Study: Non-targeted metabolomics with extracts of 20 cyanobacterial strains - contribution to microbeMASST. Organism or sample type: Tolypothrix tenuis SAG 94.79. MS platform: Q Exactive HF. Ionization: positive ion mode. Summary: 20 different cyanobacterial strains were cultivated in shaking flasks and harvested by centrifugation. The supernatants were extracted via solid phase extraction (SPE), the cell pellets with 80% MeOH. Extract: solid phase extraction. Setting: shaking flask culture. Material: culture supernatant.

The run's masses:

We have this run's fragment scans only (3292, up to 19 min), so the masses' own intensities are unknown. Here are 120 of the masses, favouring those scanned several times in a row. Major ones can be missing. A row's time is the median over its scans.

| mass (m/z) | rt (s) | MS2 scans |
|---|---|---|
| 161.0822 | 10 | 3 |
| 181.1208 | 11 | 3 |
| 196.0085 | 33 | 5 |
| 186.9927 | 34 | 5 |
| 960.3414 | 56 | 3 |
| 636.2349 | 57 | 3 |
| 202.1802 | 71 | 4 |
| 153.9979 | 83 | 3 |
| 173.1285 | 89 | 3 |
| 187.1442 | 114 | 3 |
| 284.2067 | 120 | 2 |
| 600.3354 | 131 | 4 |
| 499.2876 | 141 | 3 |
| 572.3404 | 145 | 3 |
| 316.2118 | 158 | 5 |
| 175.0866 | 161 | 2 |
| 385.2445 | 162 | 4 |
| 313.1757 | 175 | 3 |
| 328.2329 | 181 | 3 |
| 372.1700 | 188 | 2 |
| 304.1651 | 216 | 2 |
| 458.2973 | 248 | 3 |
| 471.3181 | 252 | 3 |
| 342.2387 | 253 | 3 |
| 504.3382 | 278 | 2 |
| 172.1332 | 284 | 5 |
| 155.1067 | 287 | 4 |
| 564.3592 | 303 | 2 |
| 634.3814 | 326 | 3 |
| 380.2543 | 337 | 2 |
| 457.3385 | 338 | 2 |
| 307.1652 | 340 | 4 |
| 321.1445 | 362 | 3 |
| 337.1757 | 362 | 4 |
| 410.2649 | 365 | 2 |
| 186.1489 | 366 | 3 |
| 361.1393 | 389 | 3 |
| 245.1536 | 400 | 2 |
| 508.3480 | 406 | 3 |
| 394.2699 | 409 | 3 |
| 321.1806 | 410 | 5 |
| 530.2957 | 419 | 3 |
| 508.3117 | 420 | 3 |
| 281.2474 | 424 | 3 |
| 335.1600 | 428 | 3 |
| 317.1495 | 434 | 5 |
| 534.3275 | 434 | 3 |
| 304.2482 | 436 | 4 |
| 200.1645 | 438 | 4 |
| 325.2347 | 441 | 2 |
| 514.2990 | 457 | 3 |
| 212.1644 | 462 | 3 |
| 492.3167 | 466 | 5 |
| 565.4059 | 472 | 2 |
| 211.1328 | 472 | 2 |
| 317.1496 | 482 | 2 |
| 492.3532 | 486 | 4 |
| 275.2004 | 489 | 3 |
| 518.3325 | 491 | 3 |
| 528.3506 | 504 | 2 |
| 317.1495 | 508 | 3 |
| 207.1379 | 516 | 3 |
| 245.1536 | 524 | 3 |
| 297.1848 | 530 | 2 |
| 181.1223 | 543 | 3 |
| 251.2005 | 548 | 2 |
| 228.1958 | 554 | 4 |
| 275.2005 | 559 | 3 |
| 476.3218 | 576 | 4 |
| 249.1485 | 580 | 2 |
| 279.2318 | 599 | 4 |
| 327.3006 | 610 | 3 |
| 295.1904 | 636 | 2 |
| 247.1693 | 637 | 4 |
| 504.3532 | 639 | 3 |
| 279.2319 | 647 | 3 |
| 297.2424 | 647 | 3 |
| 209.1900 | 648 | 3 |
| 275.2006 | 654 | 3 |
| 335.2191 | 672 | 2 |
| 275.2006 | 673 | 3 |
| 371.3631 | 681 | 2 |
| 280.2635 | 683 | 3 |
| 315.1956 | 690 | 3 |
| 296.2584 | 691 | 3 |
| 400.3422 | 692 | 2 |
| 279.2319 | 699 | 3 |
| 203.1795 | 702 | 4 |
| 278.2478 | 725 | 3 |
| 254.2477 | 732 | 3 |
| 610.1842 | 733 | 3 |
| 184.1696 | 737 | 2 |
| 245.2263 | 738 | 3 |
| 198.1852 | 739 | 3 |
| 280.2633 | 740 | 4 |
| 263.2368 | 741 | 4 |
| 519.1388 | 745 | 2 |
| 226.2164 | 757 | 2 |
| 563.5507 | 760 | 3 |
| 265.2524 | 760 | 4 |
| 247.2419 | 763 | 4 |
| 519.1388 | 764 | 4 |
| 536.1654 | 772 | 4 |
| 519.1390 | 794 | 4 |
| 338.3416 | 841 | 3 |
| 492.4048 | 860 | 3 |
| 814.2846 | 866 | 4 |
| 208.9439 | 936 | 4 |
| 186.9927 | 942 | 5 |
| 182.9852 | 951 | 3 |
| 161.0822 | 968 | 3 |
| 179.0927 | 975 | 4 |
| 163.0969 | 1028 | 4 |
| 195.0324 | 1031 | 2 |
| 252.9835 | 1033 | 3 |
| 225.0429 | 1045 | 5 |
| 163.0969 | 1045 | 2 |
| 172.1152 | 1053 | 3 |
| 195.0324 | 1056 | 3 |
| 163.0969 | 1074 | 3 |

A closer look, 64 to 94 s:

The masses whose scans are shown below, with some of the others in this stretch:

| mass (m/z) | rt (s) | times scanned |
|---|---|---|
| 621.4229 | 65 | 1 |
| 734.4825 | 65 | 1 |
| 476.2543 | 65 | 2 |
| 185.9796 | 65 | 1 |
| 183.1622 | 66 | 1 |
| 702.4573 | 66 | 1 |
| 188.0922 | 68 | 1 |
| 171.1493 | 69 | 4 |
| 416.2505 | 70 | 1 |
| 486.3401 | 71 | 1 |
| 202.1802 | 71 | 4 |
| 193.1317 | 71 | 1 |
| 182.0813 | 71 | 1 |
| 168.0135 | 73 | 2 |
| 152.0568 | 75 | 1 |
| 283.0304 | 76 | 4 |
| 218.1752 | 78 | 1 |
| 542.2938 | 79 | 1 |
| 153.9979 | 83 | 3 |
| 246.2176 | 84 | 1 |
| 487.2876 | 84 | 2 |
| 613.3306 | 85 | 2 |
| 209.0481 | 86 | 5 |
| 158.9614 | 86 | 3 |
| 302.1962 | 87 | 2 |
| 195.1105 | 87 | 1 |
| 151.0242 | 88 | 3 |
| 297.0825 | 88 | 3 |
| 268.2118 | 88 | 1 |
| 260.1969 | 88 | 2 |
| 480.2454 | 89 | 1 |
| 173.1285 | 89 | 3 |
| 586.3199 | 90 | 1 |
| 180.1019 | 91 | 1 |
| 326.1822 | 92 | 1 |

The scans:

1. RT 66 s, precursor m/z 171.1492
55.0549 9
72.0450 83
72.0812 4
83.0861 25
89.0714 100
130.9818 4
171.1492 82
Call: Likely formula C9H18N2O ([M+H]+, ion C9H19N2O+).
Chance of each structure for C9H18N2O [M+H]+:
3-Cyclohexyl-1,1-dimethylurea, CN(C)C(=O)NC1CCCCC1 (0.28)
not listed (0.72)
Peaks:
55.0549 C4H7+
72.0450 C3H6NO+ (C6H13N lost)
83.0861 C6H11+ (C3H8N2O lost)
89.0714 C3H9N2O+ (C6H10 lost)
171.1492 C9H19N2O+ (precursor)

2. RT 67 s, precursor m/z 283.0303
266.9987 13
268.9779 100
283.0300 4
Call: Likely inorganic or metal-containing ion.

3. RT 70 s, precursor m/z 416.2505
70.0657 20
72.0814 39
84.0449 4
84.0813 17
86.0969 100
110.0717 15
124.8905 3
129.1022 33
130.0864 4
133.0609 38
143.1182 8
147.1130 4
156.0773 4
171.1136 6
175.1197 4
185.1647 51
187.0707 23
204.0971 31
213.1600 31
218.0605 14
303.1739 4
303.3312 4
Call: Likely formula C18H33N5O6 ([M+H]+, ion C18H34N5O6+). Likely class: Polypeptides.
Peaks:
70.0657 C4H8N+
72.0814 C4H10N+
84.0449 C4H6NO+
84.0813 C5H10N+
86.0969 C5H12N+
110.0717 C5H8N3+
129.1022 C6H13N2O+
133.0609 C4H9N2O3+
143.1182 C7H15N2O+
171.1136 C8H15N2O2+
175.1197 C6H15N4O2+
185.1647 C10H21N2O+
187.0707 C5H9N5O3+•
213.1600 C11H21N2O2+
218.0605 C15H8NO+

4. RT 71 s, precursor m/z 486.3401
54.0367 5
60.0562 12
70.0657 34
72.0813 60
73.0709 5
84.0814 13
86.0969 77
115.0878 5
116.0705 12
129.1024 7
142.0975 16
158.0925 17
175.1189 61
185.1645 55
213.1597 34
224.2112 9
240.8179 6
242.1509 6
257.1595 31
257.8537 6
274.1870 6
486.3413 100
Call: Likely formula C22H43N7O5 ([M+H]+, ion C22H44N7O5+). Likely class: Polypeptides.
Peaks:
70.0657 C4H8N+
72.0813 C4H10N+
84.0814 C5H10N+
86.0969 C5H12N+
115.0878 C5H11N2O+
116.0705 C5H10NO2+
129.1024 C6H13N2O+
142.0975 C6H12N3O+
158.0925 C6H12N3O2+
175.1189 C6H15N4O2+
185.1645 C10H21N2O+
213.1597 C11H21N2O2+
242.1509 C11H20N3O3+
257.1595 C9H19N7O2+•
486.3413 C22H44N7O5+ (precursor)

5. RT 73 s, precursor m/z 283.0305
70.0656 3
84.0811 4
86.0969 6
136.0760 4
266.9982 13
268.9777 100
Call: Likely inorganic or metal-containing ion.

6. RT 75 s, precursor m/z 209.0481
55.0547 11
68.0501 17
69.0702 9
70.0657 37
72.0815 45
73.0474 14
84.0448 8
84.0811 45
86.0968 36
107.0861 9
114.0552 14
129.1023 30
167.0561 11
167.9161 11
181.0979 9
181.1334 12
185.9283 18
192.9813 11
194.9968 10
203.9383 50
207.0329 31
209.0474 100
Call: Likely siloxane background ion. A better scan would help confirm this.

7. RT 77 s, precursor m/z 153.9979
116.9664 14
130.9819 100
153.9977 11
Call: Likely inorganic or metal-containing ion.

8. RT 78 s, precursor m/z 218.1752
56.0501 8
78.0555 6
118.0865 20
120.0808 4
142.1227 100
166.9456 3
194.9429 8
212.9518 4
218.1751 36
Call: The ion is C11H24NO3+.
Peaks:
56.0501 C3H6N+
78.0555 C2H8NO2+
118.0865 C5H12NO2+
142.1227 C8H16NO+ (C3H8O2 lost)
218.1751 C11H24NO3+ (precursor)

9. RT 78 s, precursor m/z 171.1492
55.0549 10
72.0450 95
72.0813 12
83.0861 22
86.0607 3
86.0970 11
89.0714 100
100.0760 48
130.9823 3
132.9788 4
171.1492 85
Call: Tentatively 3-Cyclohexyl-1,1-dimethylurea, CN(C)C(=O)NC1CCCCC1 or a related isomer (C9H18N2O, [M+H]+).
Chance of each structure for C9H18N2O [M+H]+:
3-Cyclohexyl-1,1-dimethylurea, CN(C)C(=O)NC1CCCCC1 (0.22)
not listed (0.78)
Peaks:
55.0549 C4H7+
72.0450 C3H6NO+ (C6H13N lost)
72.0813 C4H10N+ (C5H9NO lost)
83.0861 C6H11+ (C3H8N2O lost)
86.0970 C5H12N+ (C4H7NO lost)
89.0714 C3H9N2O+ (C6H10 lost)
100.0760 C5H10NO+ (C4H9N lost)
171.1492 C9H19N2O+ (precursor)

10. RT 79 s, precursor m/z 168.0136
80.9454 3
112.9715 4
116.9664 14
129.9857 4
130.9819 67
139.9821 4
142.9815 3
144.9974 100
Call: Likely inorganic or metal-containing ion. A better scan would help confirm this.

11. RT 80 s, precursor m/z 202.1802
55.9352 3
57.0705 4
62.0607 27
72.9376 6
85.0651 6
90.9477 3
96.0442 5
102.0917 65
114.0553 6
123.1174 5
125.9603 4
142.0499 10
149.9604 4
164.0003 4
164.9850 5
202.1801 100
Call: Likely 4-Hydroxy-1-(2-hydroxyethyl)-2,2,6,6-tetramethylpiperidine, CC1(C)CC(O)CC(C)(C)N1CCO (C11H23NO2, [M+H]+). Likely class: Piperidines.
Chance of each structure for C11H23NO2 [M+H]+:
4-Hydroxy-1-(2-hydroxyethyl)-2,2,6,6-tetramethylpiperidine, CC1(C)CC(O)CC(C)(C)N1CCO (0.75)
1-(2-hydroxyethyl)-2,2,5,6-tetramethylpiperidin-4-ol, CC1C(O)CC(C)(C)N(CCO)C1C (0.04)
1-(2-hydroxyethyl)-2,2,5,5-tetramethylpiperidin-4-ol, CC1(C)CN(CCO)C(C)(C)CC1O (0.04)
not listed (0.17)
Peaks:
57.0705 C4H9+
62.0607 C2H8NO+
85.0651 C5H9O+
102.0917 C5H12NO+
123.1174 C9H15+
202.1801 C11H24NO2+ (precursor)

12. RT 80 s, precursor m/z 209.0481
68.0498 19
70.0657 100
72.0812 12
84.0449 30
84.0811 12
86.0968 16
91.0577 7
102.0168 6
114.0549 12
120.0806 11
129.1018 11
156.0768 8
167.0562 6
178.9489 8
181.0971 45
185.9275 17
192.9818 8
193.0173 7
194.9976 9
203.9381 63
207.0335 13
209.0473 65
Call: Likely inorganic or metal-containing ion. A better scan would help confirm this.

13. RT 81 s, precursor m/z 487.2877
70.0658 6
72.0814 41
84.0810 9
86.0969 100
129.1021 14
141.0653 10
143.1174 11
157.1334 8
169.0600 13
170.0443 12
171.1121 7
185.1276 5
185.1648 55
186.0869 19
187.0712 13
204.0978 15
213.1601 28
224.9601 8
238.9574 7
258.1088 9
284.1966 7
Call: Likely formula C21H38N6O7 ([M+H]+, ion C21H39N6O7+).
Peaks:
70.0658 C4H8N+
72.0814 C4H10N+
84.0810 C5H10N+
86.0969 C5H12N+
129.1021 C6H13N2O+
141.0653 C6H9N2O2+
143.1174 C7H15N2O+
157.1334 C8H17N2O+
169.0600 C5H7N5O2+•
170.0443 C7H8NO4+
185.1648 C10H21N2O+
186.0869 C7H12N3O3+
187.0712 C7H11N2O4+
204.0978 C7H14N3O4+
213.1601 C11H21N2O2+
258.1088 C10H16N3O5+
284.1966 C14H26N3O3+

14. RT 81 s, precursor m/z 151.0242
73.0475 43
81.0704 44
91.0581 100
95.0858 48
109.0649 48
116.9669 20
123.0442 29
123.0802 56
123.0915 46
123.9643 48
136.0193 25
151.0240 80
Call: No annotation.

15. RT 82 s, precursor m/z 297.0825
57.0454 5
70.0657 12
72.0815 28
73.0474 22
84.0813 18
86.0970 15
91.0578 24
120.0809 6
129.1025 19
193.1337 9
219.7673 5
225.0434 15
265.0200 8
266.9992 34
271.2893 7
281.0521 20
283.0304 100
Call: Likely iron adduct ion: FeC10H25O4S+.

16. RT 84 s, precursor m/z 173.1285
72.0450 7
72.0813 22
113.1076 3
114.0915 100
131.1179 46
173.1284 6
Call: N-(4-acetamidobutyl)acetamide, C8H16N2O2, [M+H]+, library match (level 2). SMILES CC(=O)NCCCCNC(C)=O. Class: Organic acids and derivatives / Carboxylic acids and derivatives.
Peaks:
72.0450 C3H6NO+
72.0813 C4H10N+
113.1076 C6H13N2+ (C2H4O2 lost)
114.0915 C6H12NO+ (C2H5NO lost)
131.1179 C6H15N2O+ (C2H2O lost)
173.1284 C8H17N2O2+ (precursor)

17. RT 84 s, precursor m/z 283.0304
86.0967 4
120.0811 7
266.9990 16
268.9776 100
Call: Likely inorganic or metal-containing ion.

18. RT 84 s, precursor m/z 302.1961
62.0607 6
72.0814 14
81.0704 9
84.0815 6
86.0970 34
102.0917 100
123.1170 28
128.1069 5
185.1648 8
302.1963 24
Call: Likely formula C15H27NO5 ([M+H]+, ion C15H28NO5+).
Chance of each structure for C15H27NO5 [M+H]+:
CC1(C)CC(OC(=O)CCC(=O)O)CC(C)(C)N1CCO (0.18)
CCON1C(C)(C)CC(OC(=O)CCC(=O)O)CC1(C)C (0.05)
not listed (0.77)
Peaks:
62.0607 C2H8NO+
72.0814 C4H10N+
81.0704 C6H9+
84.0815 C5H10N+
86.0970 C5H12N+
102.0917 C5H12NO+
123.1170 C9H15+
128.1069 C7H14NO+
302.1963 C15H28NO5+ (precursor)

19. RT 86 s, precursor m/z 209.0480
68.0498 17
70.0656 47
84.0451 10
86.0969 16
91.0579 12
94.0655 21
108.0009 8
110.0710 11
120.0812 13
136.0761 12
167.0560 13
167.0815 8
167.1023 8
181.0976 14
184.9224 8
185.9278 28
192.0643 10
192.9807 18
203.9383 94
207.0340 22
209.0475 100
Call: Likely inorganic or metal-containing ion. A better scan would help confirm this.

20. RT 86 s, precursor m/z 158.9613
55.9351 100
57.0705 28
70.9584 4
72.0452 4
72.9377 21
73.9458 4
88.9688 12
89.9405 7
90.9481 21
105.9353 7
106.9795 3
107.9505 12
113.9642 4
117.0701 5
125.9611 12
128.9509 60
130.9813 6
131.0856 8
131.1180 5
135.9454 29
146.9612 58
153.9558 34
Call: Likely salt cluster ion.

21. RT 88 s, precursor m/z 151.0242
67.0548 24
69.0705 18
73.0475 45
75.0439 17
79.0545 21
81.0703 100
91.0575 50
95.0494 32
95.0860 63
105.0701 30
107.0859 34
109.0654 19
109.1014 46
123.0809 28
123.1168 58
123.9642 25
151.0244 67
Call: By mass alone: 75.0439 C3H7O2+.

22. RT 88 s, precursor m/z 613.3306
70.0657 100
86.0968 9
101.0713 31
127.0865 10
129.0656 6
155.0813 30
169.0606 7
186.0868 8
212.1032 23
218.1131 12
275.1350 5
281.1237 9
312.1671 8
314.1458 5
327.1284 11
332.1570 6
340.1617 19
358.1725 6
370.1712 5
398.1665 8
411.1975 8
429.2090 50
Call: Likely formula C26H44N8O9 ([M+H]+, ion C26H45N8O9+). Likely class: Polypeptides.
Peaks:
70.0657 C4H8N+
86.0968 C5H12N+
101.0713 C4H9N2O+
127.0865 C6H11N2O+
129.0656 C5H9N2O2+
155.0813 C7H11N2O2+
169.0606 C7H9N2O3+
212.1032 C9H14N3O3+
275.1350 C10H19N4O5+
281.1237 C11H21O8+
312.1671 C13H22N5O4+
332.1570 C12H22N5O6+
358.1725 C14H24N5O6+
429.2090 C17H29N6O7+

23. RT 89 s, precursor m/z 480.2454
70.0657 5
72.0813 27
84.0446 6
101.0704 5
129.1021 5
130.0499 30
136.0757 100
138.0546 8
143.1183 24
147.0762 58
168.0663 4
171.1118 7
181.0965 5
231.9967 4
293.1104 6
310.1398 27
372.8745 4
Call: Likely formula C22H33N5O7 ([M+H]+, ion C22H34N5O7+). Likely class: Polypeptides.
Peaks:
70.0657 C4H8N+
72.0813 C4H10N+
84.0446 C4H6NO+
101.0704 C4H9N2O+
129.1021 C6H13N2O+
130.0499 C5H8NO3+
136.0757 C8H10NO+
138.0546 C7H8NO2+
143.1183 C7H15N2O+
147.0762 C5H11N2O3+
168.0663 C8H10NO3+
293.1104 C9H17N4O7+
310.1398 C14H20N3O5+

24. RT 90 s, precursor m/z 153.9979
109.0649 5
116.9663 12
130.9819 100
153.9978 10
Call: Likely inorganic or metal-containing ion.

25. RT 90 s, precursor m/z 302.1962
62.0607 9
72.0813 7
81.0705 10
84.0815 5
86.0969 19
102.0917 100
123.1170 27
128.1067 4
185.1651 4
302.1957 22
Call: Tentatively CC1(C)CC(OC(=O)CCC(=O)O)CC(C)(C)N1CCO (C15H27NO5, [M+H]+).
Chance of each structure for C15H27NO5 [M+H]+:
CC1(C)CC(OC(=O)CCC(=O)O)CC(C)(C)N1CCO (0.63)
CC1(C)CC(O)CC(C)(C)N1CCOC(=O)CCC(=O)O (0.05)
CCON1C(C)(C)CC(OC(=O)CCC(=O)O)CC1(C)C (0.04)
CC(O)N1C(C)(C)CC(OC(=O)CCC(=O)O)CC1(C)C (0.03)
not listed (0.25)
Peaks:
62.0607 C2H8NO+
72.0813 C4H10N+
81.0705 C6H9+
84.0815 C5H10N+
86.0969 C5H12N+
102.0917 C5H12NO+
123.1170 C9H15+
128.1067 C7H14NO+
302.1957 C15H28NO5+ (precursor)

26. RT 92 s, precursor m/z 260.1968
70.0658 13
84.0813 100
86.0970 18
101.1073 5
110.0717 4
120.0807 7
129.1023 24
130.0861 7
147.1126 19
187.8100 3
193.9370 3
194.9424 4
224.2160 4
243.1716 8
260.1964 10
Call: [M+H]+, C12H25N3O3, CC(C)CC(NC(=O)C(N)CCCCN)C(=O)O, H-Lys-Leu-OH [level 2] Ambiguous: Lysyl-Isoleucine (CCC(C)C(NC(=O)C(N)CCCCN)C(=O)O) fits too. Compound class: Carboxylic acids and derivatives.
Peaks:
84.0813 C5H10N+
86.0970 C5H12N+
101.1073 C5H13N2+
129.1023 C6H13N2O+
130.0861 C6H12NO2+
147.1126 C6H15N2O2+
243.1716 C12H23N2O3+ (NH3 lost)
260.1964 C12H26N3O3+ (precursor)

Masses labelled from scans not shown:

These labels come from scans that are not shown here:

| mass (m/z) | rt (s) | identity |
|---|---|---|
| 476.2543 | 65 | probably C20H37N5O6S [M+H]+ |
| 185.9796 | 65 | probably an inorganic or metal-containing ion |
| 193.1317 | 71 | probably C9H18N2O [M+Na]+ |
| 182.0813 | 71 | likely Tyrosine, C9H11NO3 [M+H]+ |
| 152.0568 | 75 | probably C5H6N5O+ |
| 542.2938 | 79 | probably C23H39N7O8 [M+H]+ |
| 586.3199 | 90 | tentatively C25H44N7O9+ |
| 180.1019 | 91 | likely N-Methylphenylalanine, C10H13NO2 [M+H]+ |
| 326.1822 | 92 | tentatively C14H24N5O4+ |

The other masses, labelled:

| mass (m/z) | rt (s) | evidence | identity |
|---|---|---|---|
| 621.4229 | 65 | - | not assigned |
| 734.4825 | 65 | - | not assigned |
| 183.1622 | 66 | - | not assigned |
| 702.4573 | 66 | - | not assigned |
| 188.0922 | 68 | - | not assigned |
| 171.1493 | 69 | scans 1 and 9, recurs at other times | tentatively 3-Cyclohexyl-1,1-dimethylurea or an isomer, C9H18N2O [M+H]+ (perhaps background, or a peak's tail) |
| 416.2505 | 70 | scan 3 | probably C18H33N5O6 [M+H]+ |
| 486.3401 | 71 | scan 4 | probably C22H43N7O5 [M+H]+ |
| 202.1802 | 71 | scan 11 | likely 4-Hydroxy-1-(2-hydroxyethyl)-2,2,6,6-tetramethylpiperidine, C11H23NO2 [M+H]+, usually a lab contaminant |
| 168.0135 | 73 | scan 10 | probably an inorganic or metal-containing ion |
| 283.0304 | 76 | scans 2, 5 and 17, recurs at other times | probably an inorganic or metal-containing ion (perhaps background, or a peak's tail) |
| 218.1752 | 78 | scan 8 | C11H24NO3+ |
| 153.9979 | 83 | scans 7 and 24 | probably an inorganic or metal-containing ion |
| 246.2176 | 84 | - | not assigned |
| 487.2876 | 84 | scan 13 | probably C21H38N6O7 [M+H]+ |
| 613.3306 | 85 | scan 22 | probably C26H44N8O9 [M+H]+ |
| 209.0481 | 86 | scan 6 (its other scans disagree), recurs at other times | probably a siloxane background ion (perhaps background, or a peak's tail) |
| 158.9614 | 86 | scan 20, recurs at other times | probably a salt cluster ion (perhaps background, or a peak's tail) |
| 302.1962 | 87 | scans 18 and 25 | tentatively CC1(C)CC(OC(=O)CCC(=O)O)CC(C)(C)N1CCO, C15H27NO5 [M+H]+, usually a lab contaminant |
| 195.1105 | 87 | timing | probably [M+Na]+ of the molecule that gives 173.1285 (putatively N-(4-acetamidobutyl)acetamide) |
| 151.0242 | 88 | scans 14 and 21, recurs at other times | not assigned (perhaps background, or a peak's tail) |
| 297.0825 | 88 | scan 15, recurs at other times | probably an iron adduct ion (perhaps background, or a peak's tail) |
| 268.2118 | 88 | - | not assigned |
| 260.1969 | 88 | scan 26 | putatively H-Lys-Leu-OH or an isomer, C12H25N3O3 [M+H]+ |
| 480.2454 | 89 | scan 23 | probably C22H33N5O7 [M+H]+ |
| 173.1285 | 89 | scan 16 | putatively N-(4-acetamidobutyl)acetamide, C8H16N2O2 [M+H]+ |

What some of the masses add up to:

- At 89 s, 2 masses probably come from one molecule, putatively N-(4-acetamidobutyl)acetamide (C8H16N2O2): 173.1285 [M+H]+ and 195.1105 [M+Na]+.